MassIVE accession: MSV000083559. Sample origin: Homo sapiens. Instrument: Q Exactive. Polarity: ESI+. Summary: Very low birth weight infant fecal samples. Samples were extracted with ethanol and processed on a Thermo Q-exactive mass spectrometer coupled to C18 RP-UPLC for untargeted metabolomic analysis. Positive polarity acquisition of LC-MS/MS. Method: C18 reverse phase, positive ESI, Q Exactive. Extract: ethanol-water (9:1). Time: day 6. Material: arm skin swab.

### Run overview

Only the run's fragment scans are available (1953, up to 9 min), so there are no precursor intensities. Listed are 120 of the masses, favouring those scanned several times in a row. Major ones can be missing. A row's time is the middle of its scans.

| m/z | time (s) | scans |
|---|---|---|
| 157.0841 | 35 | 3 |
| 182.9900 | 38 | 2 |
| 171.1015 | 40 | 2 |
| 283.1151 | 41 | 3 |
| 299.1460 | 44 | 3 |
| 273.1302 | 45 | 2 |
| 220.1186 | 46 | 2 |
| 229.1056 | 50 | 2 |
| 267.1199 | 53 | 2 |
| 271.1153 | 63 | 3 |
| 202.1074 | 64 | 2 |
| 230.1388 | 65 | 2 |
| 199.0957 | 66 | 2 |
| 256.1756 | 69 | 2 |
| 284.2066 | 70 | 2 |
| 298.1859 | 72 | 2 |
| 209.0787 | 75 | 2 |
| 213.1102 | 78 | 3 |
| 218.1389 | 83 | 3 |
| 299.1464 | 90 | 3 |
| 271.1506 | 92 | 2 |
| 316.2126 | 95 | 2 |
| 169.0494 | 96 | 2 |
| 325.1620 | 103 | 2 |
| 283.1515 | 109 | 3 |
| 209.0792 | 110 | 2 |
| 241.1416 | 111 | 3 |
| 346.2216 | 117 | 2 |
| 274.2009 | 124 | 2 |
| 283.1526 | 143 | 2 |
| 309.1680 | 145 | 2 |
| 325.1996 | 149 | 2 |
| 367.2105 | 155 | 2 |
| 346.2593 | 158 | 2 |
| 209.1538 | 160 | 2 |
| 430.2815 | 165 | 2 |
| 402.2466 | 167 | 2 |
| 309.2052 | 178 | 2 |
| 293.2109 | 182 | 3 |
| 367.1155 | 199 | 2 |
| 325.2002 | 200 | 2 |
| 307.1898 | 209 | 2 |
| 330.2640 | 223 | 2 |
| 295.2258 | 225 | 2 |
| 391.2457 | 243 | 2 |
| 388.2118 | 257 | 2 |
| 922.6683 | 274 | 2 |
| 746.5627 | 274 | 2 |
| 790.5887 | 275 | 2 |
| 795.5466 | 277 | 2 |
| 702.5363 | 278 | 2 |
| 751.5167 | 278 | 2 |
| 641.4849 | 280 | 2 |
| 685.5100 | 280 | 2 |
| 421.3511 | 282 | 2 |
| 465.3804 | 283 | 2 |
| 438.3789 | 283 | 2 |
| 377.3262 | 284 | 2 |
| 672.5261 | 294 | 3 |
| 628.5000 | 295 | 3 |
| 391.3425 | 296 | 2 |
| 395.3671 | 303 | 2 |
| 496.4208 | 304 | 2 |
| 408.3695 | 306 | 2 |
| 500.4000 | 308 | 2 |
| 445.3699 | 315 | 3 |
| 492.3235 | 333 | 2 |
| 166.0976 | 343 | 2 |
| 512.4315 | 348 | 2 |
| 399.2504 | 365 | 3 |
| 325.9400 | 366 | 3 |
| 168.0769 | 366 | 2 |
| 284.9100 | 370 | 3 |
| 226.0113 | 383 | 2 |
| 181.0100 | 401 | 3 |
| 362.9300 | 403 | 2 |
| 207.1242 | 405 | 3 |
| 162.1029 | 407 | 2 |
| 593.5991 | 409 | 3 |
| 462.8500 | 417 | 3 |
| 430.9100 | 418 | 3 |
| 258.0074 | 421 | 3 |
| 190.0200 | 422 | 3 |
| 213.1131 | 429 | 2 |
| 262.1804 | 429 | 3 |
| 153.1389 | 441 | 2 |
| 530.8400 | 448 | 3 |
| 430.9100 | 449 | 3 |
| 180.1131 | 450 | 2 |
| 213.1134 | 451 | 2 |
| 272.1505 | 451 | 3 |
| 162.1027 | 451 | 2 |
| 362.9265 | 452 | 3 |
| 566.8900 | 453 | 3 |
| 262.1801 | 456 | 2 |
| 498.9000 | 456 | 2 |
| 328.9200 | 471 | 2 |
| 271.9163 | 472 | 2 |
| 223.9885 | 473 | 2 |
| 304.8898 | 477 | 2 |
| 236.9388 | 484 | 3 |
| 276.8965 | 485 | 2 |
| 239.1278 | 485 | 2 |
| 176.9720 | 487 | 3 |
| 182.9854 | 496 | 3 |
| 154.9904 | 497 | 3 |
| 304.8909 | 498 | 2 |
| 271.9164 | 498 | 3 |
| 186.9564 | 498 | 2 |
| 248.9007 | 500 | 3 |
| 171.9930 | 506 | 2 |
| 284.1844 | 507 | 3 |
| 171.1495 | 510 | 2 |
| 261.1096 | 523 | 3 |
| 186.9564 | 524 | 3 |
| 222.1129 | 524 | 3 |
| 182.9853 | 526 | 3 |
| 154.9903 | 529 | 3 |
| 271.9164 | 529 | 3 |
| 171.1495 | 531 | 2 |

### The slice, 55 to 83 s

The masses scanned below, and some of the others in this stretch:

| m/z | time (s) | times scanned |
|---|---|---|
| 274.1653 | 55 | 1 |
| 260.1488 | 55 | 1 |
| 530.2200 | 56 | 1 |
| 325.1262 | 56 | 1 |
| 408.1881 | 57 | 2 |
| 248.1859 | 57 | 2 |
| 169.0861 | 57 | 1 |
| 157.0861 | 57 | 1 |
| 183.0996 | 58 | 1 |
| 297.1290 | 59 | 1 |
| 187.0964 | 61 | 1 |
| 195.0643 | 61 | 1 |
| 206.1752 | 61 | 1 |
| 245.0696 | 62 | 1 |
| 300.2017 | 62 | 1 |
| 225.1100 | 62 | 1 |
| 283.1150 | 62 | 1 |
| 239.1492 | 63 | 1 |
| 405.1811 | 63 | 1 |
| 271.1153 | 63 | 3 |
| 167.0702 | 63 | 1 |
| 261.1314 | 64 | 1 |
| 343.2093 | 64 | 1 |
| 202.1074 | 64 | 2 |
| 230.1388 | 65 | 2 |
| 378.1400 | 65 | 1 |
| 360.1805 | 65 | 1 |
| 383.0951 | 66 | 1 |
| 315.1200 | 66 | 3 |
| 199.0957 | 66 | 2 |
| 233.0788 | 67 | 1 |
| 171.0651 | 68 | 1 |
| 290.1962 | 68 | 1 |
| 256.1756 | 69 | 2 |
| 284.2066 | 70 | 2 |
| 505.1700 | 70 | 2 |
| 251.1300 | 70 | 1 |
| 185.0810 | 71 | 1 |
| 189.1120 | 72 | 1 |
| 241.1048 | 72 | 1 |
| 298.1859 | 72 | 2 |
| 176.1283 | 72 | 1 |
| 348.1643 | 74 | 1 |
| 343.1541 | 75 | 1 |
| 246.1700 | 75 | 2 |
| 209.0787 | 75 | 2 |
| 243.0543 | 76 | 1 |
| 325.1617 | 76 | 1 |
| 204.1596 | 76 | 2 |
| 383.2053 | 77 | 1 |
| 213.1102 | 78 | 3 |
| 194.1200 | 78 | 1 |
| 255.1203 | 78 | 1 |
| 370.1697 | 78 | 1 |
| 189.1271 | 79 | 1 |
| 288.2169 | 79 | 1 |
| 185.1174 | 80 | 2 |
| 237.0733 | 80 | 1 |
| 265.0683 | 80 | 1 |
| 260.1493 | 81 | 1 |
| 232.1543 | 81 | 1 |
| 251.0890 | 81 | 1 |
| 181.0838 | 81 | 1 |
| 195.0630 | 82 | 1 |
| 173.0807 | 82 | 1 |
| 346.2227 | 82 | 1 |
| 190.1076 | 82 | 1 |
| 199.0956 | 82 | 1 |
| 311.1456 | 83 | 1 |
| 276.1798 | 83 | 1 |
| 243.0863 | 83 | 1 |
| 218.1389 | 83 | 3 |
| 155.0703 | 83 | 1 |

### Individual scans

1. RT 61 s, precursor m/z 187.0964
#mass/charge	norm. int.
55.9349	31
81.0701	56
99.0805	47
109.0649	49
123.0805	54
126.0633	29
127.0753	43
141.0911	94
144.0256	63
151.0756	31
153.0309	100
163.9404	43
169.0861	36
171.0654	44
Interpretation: C9H15O4+; most likely C9H14O4 as [M+H]+. No structure assigned. This scan alone may not settle the call.
Peaks:
171.0654: C8H11O4+ (loss of CH4)
169.0861: C9H13O3+ (loss of H2O)
151.0756: C9H11O2+ (loss of 2 H2O)
141.0911: C8H13O2+ (loss of CH2O2)
127.0753: C7H11O2+ (loss of C2H4O2)
123.0805: C8H11O+ (loss of CH2O2 + H2O)
109.0649: C7H9O+ (loss of C2H6O3)
99.0805: C6H11O+ (loss of C3H4O3)
81.0701: C6H9+

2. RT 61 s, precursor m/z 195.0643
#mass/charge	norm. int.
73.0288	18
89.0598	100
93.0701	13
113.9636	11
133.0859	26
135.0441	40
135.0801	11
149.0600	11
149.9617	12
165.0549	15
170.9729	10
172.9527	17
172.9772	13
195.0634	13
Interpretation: C10H11O4+; most likely C10H10O4 as [M+H]+. No structure assigned.

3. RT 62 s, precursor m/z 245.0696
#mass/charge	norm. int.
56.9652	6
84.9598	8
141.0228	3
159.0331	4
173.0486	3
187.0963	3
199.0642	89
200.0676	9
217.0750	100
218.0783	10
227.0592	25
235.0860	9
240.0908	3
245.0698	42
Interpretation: Reads as metal adduct ion.

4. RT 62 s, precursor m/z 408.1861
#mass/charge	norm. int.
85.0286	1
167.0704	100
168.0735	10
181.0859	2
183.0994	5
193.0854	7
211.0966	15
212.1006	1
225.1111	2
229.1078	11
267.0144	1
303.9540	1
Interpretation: Tentatively COc1cc(CC(O)CO)cc(OC)c1OC1OC(CO)C(O)C(O)C1O or a related isomer (C17H26O10, [M+NH4]+).
Peaks:
229.1078: C11H17O5+
211.0966: C11H15O4+
193.0854: C11H13O3+
167.0704: C9H11O3+

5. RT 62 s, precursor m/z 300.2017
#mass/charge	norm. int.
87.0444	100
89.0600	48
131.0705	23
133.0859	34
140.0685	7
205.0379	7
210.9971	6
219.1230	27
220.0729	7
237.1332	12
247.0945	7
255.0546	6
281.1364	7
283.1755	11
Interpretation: [M+NH4]+ of C12H26O7, probably Hexaethylene glycol, OCCOCCOCCOCCOCCOCCO. Likely class: Organooxygen compounds.
Peaks:
283.1755: C12H27O7+ (loss of NH3)
237.1332: C10H21O6+ (piece *OCCOCCOCCOCCOCCO)
219.1230: C10H19O5+
133.0859: C6H13O3+ (piece *CCOCCOCCO)
131.0705: C6H11O3+
89.0600: C4H9O2+ (piece *CCOCCO)
87.0444: C4H7O2+
Ranked candidates for C12H26O7 [M+NH4]+:
0.79 Hexaethylene glycol, OCCOCCOCCOCCOCCOCCO
0.21 none of these

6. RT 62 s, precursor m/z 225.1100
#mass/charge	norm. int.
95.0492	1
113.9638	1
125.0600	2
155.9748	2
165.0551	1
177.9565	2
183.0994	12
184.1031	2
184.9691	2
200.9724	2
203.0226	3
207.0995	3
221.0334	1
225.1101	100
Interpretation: C10H18NaO4+; most likely C10H18O4 as [M+Na]+. No structure assigned. This scan alone may not settle the call.
Peaks:
225.1101: C10H18NaO4+ precursor
207.0995: C10H16NaO3+ (loss of H2O)
183.0994: C8H16NaO3+ (loss of C2H2O)
125.0600: C7H9O2+
95.0492: C6H7O+

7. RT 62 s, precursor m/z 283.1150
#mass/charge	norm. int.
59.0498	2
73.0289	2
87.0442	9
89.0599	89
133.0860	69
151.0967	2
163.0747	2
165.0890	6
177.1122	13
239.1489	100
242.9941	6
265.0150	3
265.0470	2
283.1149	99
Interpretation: Ion formula probably C12H20NaO6+.
Peaks:
283.1149: C12H20NaO6+ precursor
177.1122: C8H17O4+
165.0890: C8H14NaO2+
133.0860: C6H13O3+
89.0599: C4H9O2+
87.0442: C4H7O2+

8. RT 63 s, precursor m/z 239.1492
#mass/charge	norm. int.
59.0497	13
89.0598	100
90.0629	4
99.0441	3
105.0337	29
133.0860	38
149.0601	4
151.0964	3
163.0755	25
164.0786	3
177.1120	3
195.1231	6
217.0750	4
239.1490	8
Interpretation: Likely pentaethylene glycol, OCCOCCOCCOCCOCCO or a close isomer (C10H22O6, [M+H]+).
Peaks:
239.1490: C10H23O6+ precursor
195.1231: C8H19O5+ (loss of C2H4O)
133.0860: C6H13O3+
105.0337: C7H5O+
89.0598: C4H9O2+
59.0497: C3H7O+
Ranked candidates for C10H22O6 [M+H]+:
0.45 pentaethylene glycol, OCCOCCOCCOCCOCCO
0.55 none of these

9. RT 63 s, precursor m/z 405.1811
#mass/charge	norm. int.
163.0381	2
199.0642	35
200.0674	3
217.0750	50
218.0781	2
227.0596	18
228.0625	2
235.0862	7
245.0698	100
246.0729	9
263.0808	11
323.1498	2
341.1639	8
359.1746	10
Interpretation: Neutral losses: CH2O2 to 359.1746. Tentative formulas, best first: C16H29N4O6S+, score 0.11.

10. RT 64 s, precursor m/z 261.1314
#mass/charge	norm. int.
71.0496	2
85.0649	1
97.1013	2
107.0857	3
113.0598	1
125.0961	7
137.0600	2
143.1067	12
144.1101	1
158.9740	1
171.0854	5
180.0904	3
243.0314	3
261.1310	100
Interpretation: Elutes with scan 8, and together they fit one molecule, C10H22O6, as [M+H]+ there and [M+Na]+ here. Without that clue: By mass alone: 107.0857 C8H11+, 97.1013 C7H13+, 71.0496 C4H7O+.

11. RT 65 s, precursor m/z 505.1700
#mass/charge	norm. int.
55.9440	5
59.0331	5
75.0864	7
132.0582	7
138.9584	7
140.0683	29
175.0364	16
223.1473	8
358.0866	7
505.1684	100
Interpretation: Composition C23H30NaO11+; not identified further. This scan alone may not settle the call.

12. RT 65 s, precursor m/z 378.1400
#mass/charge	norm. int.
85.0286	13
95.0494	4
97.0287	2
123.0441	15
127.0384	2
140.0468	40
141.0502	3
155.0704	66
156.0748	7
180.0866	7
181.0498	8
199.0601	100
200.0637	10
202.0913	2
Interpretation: [M+NH4]+ of C15H20O10: Glucosyringic acid, COc1cc(C(=O)O)cc(OC)c1OC1OC(CO)C(O)C(O)C1O, or an isomer much like it. Likely class: Tannins.
Peaks:
199.0601: C9H11O5+
181.0498: C9H9O4+
180.0866: C6H14NO5+
155.0704: C8H11O3+
140.0468: C7H8O3+•
123.0441: C7H7O2+
85.0286: C4H5O2+
Ranked candidates for C15H20O10 [M+NH4]+:
0.40 Glucosyringic acid, COc1cc(C(=O)O)cc(OC)c1OC1OC(CO)C(O)C(O)C1O
0.12 Benzoic acid + 1O, 2MeO, O-Hex, COc1cc(C(=O)OC2OC(CO)C(O)C(O)C2O)cc(OC)c1O
0.48 none of these

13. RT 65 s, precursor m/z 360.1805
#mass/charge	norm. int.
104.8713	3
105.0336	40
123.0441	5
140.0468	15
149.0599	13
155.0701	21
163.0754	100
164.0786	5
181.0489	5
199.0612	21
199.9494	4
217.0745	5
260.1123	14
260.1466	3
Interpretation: Ion formula probably C20H26NO5+.
Peaks:
199.0612: C9H11O5+
181.0489: C9H9O4+
163.0754: C10H11O2+
155.0701: C8H11O3+
149.0599: C9H9O2+
140.0468: C7H8O3+•
123.0441: C7H7O2+
105.0336: C7H5O+
Ranked candidates for C20H22O5 [M+NH4]+:
0.31 Di(propylene glycol) dibenzoate, CC(COCC(C)OC(=O)c1ccccc1)OC(=O)c1ccccc1
0.10 2-(2-benzoyloxypropoxy)propyl benzoate, CC(COC(=O)c1ccccc1)OCC(C)OC(=O)c1ccccc1
0.09 3-(3-benzoyloxypropoxy)propyl benzoate, O=C(OCCCOCCCOC(=O)c1ccccc1)c1ccccc1
0.04 2-(1-benzoyloxypropan-2-yloxy)propyl benzoate, CC(COC(=O)c1ccccc1)OC(C)COC(=O)c1ccccc1
0.46 none of these

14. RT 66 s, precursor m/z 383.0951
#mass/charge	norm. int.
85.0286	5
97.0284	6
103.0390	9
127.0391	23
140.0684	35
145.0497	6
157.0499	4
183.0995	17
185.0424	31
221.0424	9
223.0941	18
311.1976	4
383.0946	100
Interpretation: Comes out with scan 12, and together they fit one molecule, C15H20O10, as [M+NH4]+ there and [M+Na]+ here. So this ion is probably C15H20NaO10+.
Peaks:
383.0946: C15H20NaO10+ precursor
223.0941: C10H16NaO4+
221.0424: C9H10NaO5+
185.0424: C6H10NaO5+
183.0995: C8H16NaO3+
157.0499: C7H9O4+
145.0497: C6H9O4+
127.0391: C6H7O3+
103.0390: C4H7O3+
97.0284: C5H5O2+
85.0286: C4H5O2+
Ranked candidates for C15H20O10 [M+Na]+:
0.06 Glucosyringic acid, COc1cc(C(=O)O)cc(OC)c1OC1OC(CO)C(O)C(O)C1O
0.04 Benzoic acid + 1O, 2MeO, O-Hex, COc1cc(C(=O)OC2OC(CO)C(O)C(O)C2O)cc(OC)c1O
0.90 none of these

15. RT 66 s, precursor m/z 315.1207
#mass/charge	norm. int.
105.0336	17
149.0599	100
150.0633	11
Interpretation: [M+H]+ of C18H18O5, probably Diethylene glycol dibenzoate, O=C(OCCOCCOC(=O)c1ccccc1)c1ccccc1.
Peaks:
149.0599: C9H9O2+ (piece *CCOC(=O)c1ccccc1)
105.0336: C7H5O+ benzoyl
Ranked candidates for C18H18O5 [M+H]+:
0.84 Diethylene glycol dibenzoate, O=C(OCCOCCOC(=O)c1ccccc1)c1ccccc1
0.16 none of these

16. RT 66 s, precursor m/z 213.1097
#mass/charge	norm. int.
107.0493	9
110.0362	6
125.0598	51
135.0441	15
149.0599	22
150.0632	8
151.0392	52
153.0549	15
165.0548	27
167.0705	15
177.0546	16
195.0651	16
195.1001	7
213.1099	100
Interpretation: Ion formula probably C9H18NaO4+. This spectrum alone may not be enough to confirm it. Much of the strong signal is not assigned to this ion.

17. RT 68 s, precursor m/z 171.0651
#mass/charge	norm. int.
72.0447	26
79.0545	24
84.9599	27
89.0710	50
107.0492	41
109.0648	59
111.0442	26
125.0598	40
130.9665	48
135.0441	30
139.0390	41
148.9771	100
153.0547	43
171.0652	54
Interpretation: C8H11O4+; most likely C8H10O4 as [M+H]+. No structure assigned.
Peaks:
171.0652: C8H11O4+ precursor
153.0547: C8H9O3+ (loss of H2O)
139.0390: C7H7O3+ (loss of CH4O)
135.0441: C8H7O2+ (loss of 2 H2O)
125.0598: C7H9O2+ (loss of CH2O2)
111.0442: C6H7O2+ (loss of C2H4O2)
109.0648: C7H9O+ (loss of CH2O3)
107.0492: C7H7O+ (loss of CH2O2 + H2O)
79.0545: C6H7+ (loss of C2H4O4)
Ranked candidates for C8H10O4 [M+H]+:
0.10 3,4-dihydroxyphenylglycol, OCC(O)c1ccc(O)c(O)c1
0.05 1,6-Dihydroxy-4-methylcyclohexa-2,4-diene-1-carboxylic acid, CC1=CC(O)C(O)(C(=O)O)C=C1
0.03 1,6-dihydroxy-5-methylcyclohexa-2,4-dienecarboxylic acid, CC1=CC=CC(O)(C(=O)O)C1O
0.82 none of these

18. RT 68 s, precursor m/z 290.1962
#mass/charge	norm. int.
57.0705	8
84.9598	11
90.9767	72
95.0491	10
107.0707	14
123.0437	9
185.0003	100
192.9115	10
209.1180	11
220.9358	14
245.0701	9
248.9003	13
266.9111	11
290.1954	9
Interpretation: Ion formula probably C14H28NO5+. This scan alone may not settle the call. Much of the strong signal is not assigned to this ion.

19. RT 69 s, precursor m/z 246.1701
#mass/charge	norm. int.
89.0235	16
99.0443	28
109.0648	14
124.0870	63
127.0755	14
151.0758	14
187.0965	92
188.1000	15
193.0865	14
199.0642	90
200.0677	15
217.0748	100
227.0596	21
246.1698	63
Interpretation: C12H24NO4+; most likely C12H24NO4 as [M]+. No structure assigned.

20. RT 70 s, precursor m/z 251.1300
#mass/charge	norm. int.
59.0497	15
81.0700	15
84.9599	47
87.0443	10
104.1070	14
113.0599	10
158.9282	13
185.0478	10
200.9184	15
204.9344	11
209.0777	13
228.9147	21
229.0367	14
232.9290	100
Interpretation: By mass alone: 87.0443 C4H7O2+, 81.0700 C6H9+, 59.0497 C3H7O+.

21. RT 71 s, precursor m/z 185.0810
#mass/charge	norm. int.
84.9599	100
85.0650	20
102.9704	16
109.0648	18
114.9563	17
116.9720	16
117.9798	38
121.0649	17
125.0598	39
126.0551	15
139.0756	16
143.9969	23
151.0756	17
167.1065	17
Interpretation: C9H13O4+; most likely C9H12O4 as [M+H]+. No structure assigned. Much of the strong signal is not assigned to this ion.

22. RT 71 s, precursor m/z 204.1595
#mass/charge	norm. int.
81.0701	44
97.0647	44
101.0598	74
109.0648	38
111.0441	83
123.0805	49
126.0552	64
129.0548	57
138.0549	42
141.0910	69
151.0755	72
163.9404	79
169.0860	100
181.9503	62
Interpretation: Ion formula probably C10H22NO3+. Much of the strong signal is not assigned to this ion.

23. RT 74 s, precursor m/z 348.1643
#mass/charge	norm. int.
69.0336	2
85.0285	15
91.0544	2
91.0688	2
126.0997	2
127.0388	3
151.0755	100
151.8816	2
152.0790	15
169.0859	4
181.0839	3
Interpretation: Likely COc1cc(CCO)ccc1OC1OC(CO)C(O)C(O)C1O or a close isomer (C15H22O8, [M+NH4]+). Likely class: Organooxygen compounds.
Peaks:
169.0859: C9H13O3+
151.0755: C9H11O2+
85.0285: C4H5O2+
Ranked candidates for C15H22O8 [M+NH4]+:
0.12 COc1cc(CCO)ccc1OC1OC(CO)C(O)C(O)C1O
0.08 COc1cc(CCOC2OC(CO)C(O)C(O)C2O)ccc1O
0.03 COc1ccc(CCO)cc1OC1OC(CO)C(O)C(O)C1O (in silico)
0.77 none of these

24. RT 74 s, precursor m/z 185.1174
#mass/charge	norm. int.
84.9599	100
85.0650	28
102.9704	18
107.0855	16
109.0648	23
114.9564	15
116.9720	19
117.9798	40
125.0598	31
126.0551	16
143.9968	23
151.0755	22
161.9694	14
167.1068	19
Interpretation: C10H17O3+; most likely C10H16O3 as [M+H]+. No structure assigned. Much of the strong signal is not assigned to this ion.

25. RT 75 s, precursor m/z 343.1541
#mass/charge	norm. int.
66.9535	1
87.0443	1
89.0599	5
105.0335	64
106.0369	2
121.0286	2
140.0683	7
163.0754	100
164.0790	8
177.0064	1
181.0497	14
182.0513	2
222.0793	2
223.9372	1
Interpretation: Tentatively Di(propylene glycol) dibenzoate, CC(COCC(C)OC(=O)c1ccccc1)OC(=O)c1ccccc1 (C20H22O5, [M+H]+). Likely class: Benzene and substituted derivatives.
Peaks:
181.0497: C9H9O4+
163.0754: C10H11O2+
105.0335: C7H5O+
Ranked candidates for C20H22O5 [M+H]+:
0.60 Di(propylene glycol) dibenzoate, CC(COCC(C)OC(=O)c1ccccc1)OC(=O)c1ccccc1
0.11 2-(2-benzoyloxypropoxy)propyl benzoate, CC(COC(=O)c1ccccc1)OCC(C)OC(=O)c1ccccc1
0.10 3-(3-benzoyloxypropoxy)propyl benzoate, O=C(OCCCOCCCOC(=O)c1ccccc1)c1ccccc1
0.09 2-(1-benzoyloxypropan-2-yloxy)propyl benzoate, CC(COC(=O)c1ccccc1)OC(C)COC(=O)c1ccccc1
0.10 none of these

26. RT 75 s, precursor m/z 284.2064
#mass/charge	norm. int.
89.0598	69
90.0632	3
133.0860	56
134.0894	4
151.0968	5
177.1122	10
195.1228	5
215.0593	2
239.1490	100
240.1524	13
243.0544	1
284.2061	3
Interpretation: Tentatively 3,6,9,12,15-Pentaoxaheptadecan-1-ol, CCOCCOCCOCCOCCOCCO (C12H26O6, [M+NH4]+).
Peaks:
284.2061: C12H30NO6+ precursor
239.1490: C10H23O6+ (loss of C2H7N)
195.1228: C8H19O5+ (loss of C4H11NO)
151.0968: C6H15O4+
133.0860: C6H13O3+
89.0598: C4H9O2+
Ranked candidates for C12H26O6 [M+NH4]+:
0.55 3,6,9,12,15-Pentaoxaheptadecan-1-ol, CCOCCOCCOCCOCCOCCO
0.45 none of these

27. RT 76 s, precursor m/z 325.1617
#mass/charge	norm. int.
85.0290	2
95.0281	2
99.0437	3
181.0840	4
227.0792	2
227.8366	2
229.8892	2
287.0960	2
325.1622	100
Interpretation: Composition C15H26NaO6+; not identified further. This scan alone may not settle the call.

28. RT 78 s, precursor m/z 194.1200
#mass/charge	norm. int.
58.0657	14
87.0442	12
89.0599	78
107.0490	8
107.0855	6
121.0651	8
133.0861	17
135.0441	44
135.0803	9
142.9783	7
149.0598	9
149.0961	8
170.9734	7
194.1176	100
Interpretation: C11H16NO2+; most likely C11H15NO2 as [M+H]+. No structure assigned.
Peaks:
194.1176: C11H16NO2+ precursor
149.0961: C10H13O+ (loss of CH3NO)
149.0598: C9H9O2+ (loss of C2H7N)
135.0803: C9H11O+ (loss of C2H5NO)
135.0441: C8H7O2+ (loss of C3H9N)
121.0651: C8H9O+ (loss of C3H7NO)
107.0855: C8H11+ (loss of C3H5NO2)
107.0490: C7H7O+ (loss of C4H9NO)
87.0442: C4H7O2+
58.0657: C3H8N+

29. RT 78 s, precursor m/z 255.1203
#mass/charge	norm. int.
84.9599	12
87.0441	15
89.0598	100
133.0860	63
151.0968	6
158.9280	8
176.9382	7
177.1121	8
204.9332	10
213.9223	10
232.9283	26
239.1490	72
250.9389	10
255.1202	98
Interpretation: C11H20NaO5+; most likely C11H20O5 as [M+Na]+. No structure assigned. This scan alone may not settle the call.
Peaks:
255.1202: C11H20NaO5+ precursor
177.1121: C8H17O4+ (loss of C3H3NaO)
151.0968: C6H15O4+
133.0860: C6H13O3+
89.0598: C4H9O2+
87.0441: C4H7O2+

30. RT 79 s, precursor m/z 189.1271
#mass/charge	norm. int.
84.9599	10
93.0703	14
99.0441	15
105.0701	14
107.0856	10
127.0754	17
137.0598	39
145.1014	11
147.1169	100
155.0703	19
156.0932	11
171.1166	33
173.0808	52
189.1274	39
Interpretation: Ion formula probably C13H17O+.
Peaks:
189.1274: C13H17O+ precursor
171.1166: C13H15+ (loss of H2O)
156.0932: C12H12+•
147.1169: C11H15+ (loss of C2H2O)
145.1014: C11H13+ (loss of C2H4O)
107.0856: C8H11+ (loss of C5H6O)
105.0701: C8H9+ (loss of C5H8O)
93.0703: C7H9+ (loss of C6H8O)

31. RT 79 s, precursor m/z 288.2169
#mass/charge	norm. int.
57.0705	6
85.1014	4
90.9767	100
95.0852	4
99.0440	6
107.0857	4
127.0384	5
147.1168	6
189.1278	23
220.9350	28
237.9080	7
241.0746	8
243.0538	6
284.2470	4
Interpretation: Ion formula probably C15H30NO4+. This scan alone may not settle the call. Much of the strong signal is not assigned to this ion.

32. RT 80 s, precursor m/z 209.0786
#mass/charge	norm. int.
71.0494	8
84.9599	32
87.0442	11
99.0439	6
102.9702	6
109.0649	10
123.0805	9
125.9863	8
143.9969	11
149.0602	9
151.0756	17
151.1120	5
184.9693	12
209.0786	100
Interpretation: Composition C9H14NaO4+; not identified further. This ion alone may not settle the call.

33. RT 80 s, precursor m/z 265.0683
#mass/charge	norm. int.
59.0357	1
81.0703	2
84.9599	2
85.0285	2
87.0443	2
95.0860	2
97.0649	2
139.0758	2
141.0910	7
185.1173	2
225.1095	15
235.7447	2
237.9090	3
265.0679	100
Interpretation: Composition C11H14NaO6+; not identified further. This ion alone may not settle the call.

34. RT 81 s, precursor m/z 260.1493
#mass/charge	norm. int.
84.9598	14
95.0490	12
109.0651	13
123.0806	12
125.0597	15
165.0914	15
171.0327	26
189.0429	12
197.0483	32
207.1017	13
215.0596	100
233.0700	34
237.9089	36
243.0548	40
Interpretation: Ion formula probably C12H22NO5+. This scan alone may not settle the call. Much of the strong signal is not assigned to this ion.

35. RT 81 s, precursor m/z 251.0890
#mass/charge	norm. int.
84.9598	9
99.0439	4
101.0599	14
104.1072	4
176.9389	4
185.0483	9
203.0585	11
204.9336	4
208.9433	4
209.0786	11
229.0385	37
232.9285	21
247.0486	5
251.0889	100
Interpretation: Ion formula probably C11H16NaO5+. This scan alone may not settle the call.

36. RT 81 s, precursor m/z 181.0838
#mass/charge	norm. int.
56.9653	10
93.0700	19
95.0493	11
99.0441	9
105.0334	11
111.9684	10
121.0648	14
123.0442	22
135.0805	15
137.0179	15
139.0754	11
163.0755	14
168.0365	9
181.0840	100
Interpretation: Ion formula probably C8H14NaO3+. This scan alone may not settle the call.

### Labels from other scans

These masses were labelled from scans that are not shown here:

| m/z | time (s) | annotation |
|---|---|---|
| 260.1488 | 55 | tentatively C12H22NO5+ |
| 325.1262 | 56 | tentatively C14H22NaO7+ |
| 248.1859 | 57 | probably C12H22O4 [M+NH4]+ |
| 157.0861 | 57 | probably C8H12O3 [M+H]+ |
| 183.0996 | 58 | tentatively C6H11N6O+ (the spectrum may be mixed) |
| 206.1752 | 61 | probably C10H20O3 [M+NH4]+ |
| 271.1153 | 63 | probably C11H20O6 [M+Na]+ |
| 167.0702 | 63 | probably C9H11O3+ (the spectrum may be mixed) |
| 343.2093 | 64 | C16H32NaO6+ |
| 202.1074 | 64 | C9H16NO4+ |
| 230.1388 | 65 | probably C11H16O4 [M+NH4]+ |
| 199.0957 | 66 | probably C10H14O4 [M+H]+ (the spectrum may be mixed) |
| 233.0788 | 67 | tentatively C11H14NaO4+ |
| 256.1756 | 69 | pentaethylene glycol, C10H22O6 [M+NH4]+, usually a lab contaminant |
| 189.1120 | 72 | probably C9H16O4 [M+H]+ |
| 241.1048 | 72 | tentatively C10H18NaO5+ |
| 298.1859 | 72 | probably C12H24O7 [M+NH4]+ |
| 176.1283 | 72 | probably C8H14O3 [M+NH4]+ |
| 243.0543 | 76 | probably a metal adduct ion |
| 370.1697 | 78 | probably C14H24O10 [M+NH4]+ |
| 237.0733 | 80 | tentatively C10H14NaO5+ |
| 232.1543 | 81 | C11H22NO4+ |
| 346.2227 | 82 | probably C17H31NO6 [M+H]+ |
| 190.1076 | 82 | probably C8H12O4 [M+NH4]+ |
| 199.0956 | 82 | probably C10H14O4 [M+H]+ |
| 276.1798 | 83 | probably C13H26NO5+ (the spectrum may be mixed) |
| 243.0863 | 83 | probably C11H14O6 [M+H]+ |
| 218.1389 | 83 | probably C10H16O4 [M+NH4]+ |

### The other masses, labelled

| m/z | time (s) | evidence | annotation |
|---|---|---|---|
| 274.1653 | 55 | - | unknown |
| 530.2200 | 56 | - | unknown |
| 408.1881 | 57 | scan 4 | tentatively COc1cc(CC(O)CO)cc(OC)c1OC1OC(CO)C(O)C(O)C1O or an isomer, C17H26O10 [M+NH4]+ |
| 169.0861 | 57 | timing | probably [M+H-H2O]+ of the molecule that gives 187.0964 (C9H14O4) |
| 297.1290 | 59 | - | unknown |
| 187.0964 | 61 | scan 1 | probably C9H14O4 [M+H]+ |
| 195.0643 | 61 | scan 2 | probably C10H10O4 [M+H]+ |
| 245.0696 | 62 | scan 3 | probably a metal adduct ion |
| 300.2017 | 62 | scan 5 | likely Hexaethylene glycol, C12H26O7 [M+NH4]+, usually a lab contaminant |
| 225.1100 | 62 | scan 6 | probably C10H18O4 [M+Na]+ |
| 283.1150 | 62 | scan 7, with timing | tentatively C12H20NaO6+, though it may just be [M+2Na-H]+ of the molecule that gives 239.1492 (likely pentaethylene glycol or an isomer), usually a lab contaminant |
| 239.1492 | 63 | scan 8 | likely pentaethylene glycol or an isomer, C10H22O6 [M+H]+, usually a lab contaminant |
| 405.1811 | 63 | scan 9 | unknown |
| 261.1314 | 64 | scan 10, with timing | probably [M+Na]+ of the molecule that gives 239.1492 (likely pentaethylene glycol or an isomer), usually a lab contaminant |
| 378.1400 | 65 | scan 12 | Glucosyringic acid or an isomer, C15H20O10 [M+NH4]+ |
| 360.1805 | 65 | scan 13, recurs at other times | tentatively C20H26NO5+ (perhaps background, or a peak's tail) |
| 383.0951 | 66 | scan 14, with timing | probably [M+Na]+ of the molecule that gives 378.1400 (Glucosyringic acid or an isomer) |
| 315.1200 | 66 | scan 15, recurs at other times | likely Diethylene glycol dibenzoate, C18H18O5 [M+H]+, usually a lab contaminant (perhaps background, or a peak's tail) |
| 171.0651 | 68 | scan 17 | probably C8H10O4 [M+H]+ |
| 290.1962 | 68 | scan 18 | tentatively C14H28NO5+ (the spectrum may be mixed) |
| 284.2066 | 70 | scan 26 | tentatively 3,6,9,12,15-Pentaoxaheptadecan-1-ol, C12H26O6 [M+NH4]+, usually a lab contaminant |
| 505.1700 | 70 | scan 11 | probably C23H30NaO11+ |
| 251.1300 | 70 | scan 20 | unknown |
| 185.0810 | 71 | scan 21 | probably C9H12O4 [M+H]+ (the spectrum may be mixed) |
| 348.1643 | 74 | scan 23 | likely COc1cc(CCO)ccc1OC1OC(CO)C(O)C(O)C1O or an isomer, C15H22O8 [M+NH4]+ |
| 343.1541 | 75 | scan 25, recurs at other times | tentatively Di(propylene glycol) dibenzoate, C20H22O5 [M+H]+, usually a lab contaminant (perhaps background, or a peak's tail) |
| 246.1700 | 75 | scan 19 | probably C12H24NO4 [M]+ |
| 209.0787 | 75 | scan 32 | probably C9H14NaO4+ |
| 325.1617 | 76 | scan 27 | probably C15H26NaO6+ |
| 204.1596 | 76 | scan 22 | tentatively C10H22NO3+ (the spectrum may be mixed) |
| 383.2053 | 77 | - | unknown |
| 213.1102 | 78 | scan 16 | tentatively C9H18NaO4+ (the spectrum may be mixed) |
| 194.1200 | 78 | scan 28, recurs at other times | probably C11H15NO2 [M+H]+ (perhaps background, or a peak's tail) |
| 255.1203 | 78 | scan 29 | probably C11H20O5 [M+Na]+ |
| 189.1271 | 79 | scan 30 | tentatively C13H17O+ |
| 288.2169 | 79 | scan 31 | tentatively C15H30NO4+ (the spectrum may be mixed) |
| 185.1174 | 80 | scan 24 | probably C10H16O3 [M+H]+ (the spectrum may be mixed) |
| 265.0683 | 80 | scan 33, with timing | probably [M+Na]+ of the molecule that gives 243.0863 (C11H14O6) |
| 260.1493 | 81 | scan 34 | tentatively C12H22NO5+ (the spectrum may be mixed) |
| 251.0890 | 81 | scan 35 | tentatively C11H16NaO5+ |
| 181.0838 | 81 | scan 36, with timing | tentatively C8H14NaO3+, though it may just be [M+H-H2O]+ of the molecule that gives 199.0956 (C10H14O4) |
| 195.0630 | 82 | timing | probably [M+Na]+ of the molecule that gives 190.1076 (C8H12O4) |
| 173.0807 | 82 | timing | probably [M+H]+ of the molecule that gives 190.1076 (C8H12O4) |
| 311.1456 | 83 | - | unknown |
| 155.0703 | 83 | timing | probably [M+H-H2O]+ of the molecule that gives 190.1076 (C8H12O4) |

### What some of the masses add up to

- At 61 s, 2 masses probably come from one molecule, C9H14O4: 187.0964 [M+H]+ and 169.0861 [M+H-H2O]+.
- At 63 s, 2 masses probably come from one molecule, likely pentaethylene glycol or an isomer (C10H22O6), usually a lab contaminant: 239.1492 [M+H]+ and 261.1314 [M+Na]+.
- At 65 s, 2 masses probably come from one molecule, Glucosyringic acid or an isomer (C15H20O10): 378.1400 [M+NH4]+ and 383.0951 [M+Na]+.
- At 82 s, 4 masses probably come from one molecule, C8H12O4: 190.1076 [M+NH4]+, 173.0807 [M+H]+, 195.0630 [M+Na]+ and 155.0703 [M+H-H2O]+.
- At 83 s, 2 masses probably come from one molecule, C11H14O6: 243.0863 [M+H]+ and 265.0683 [M+Na]+.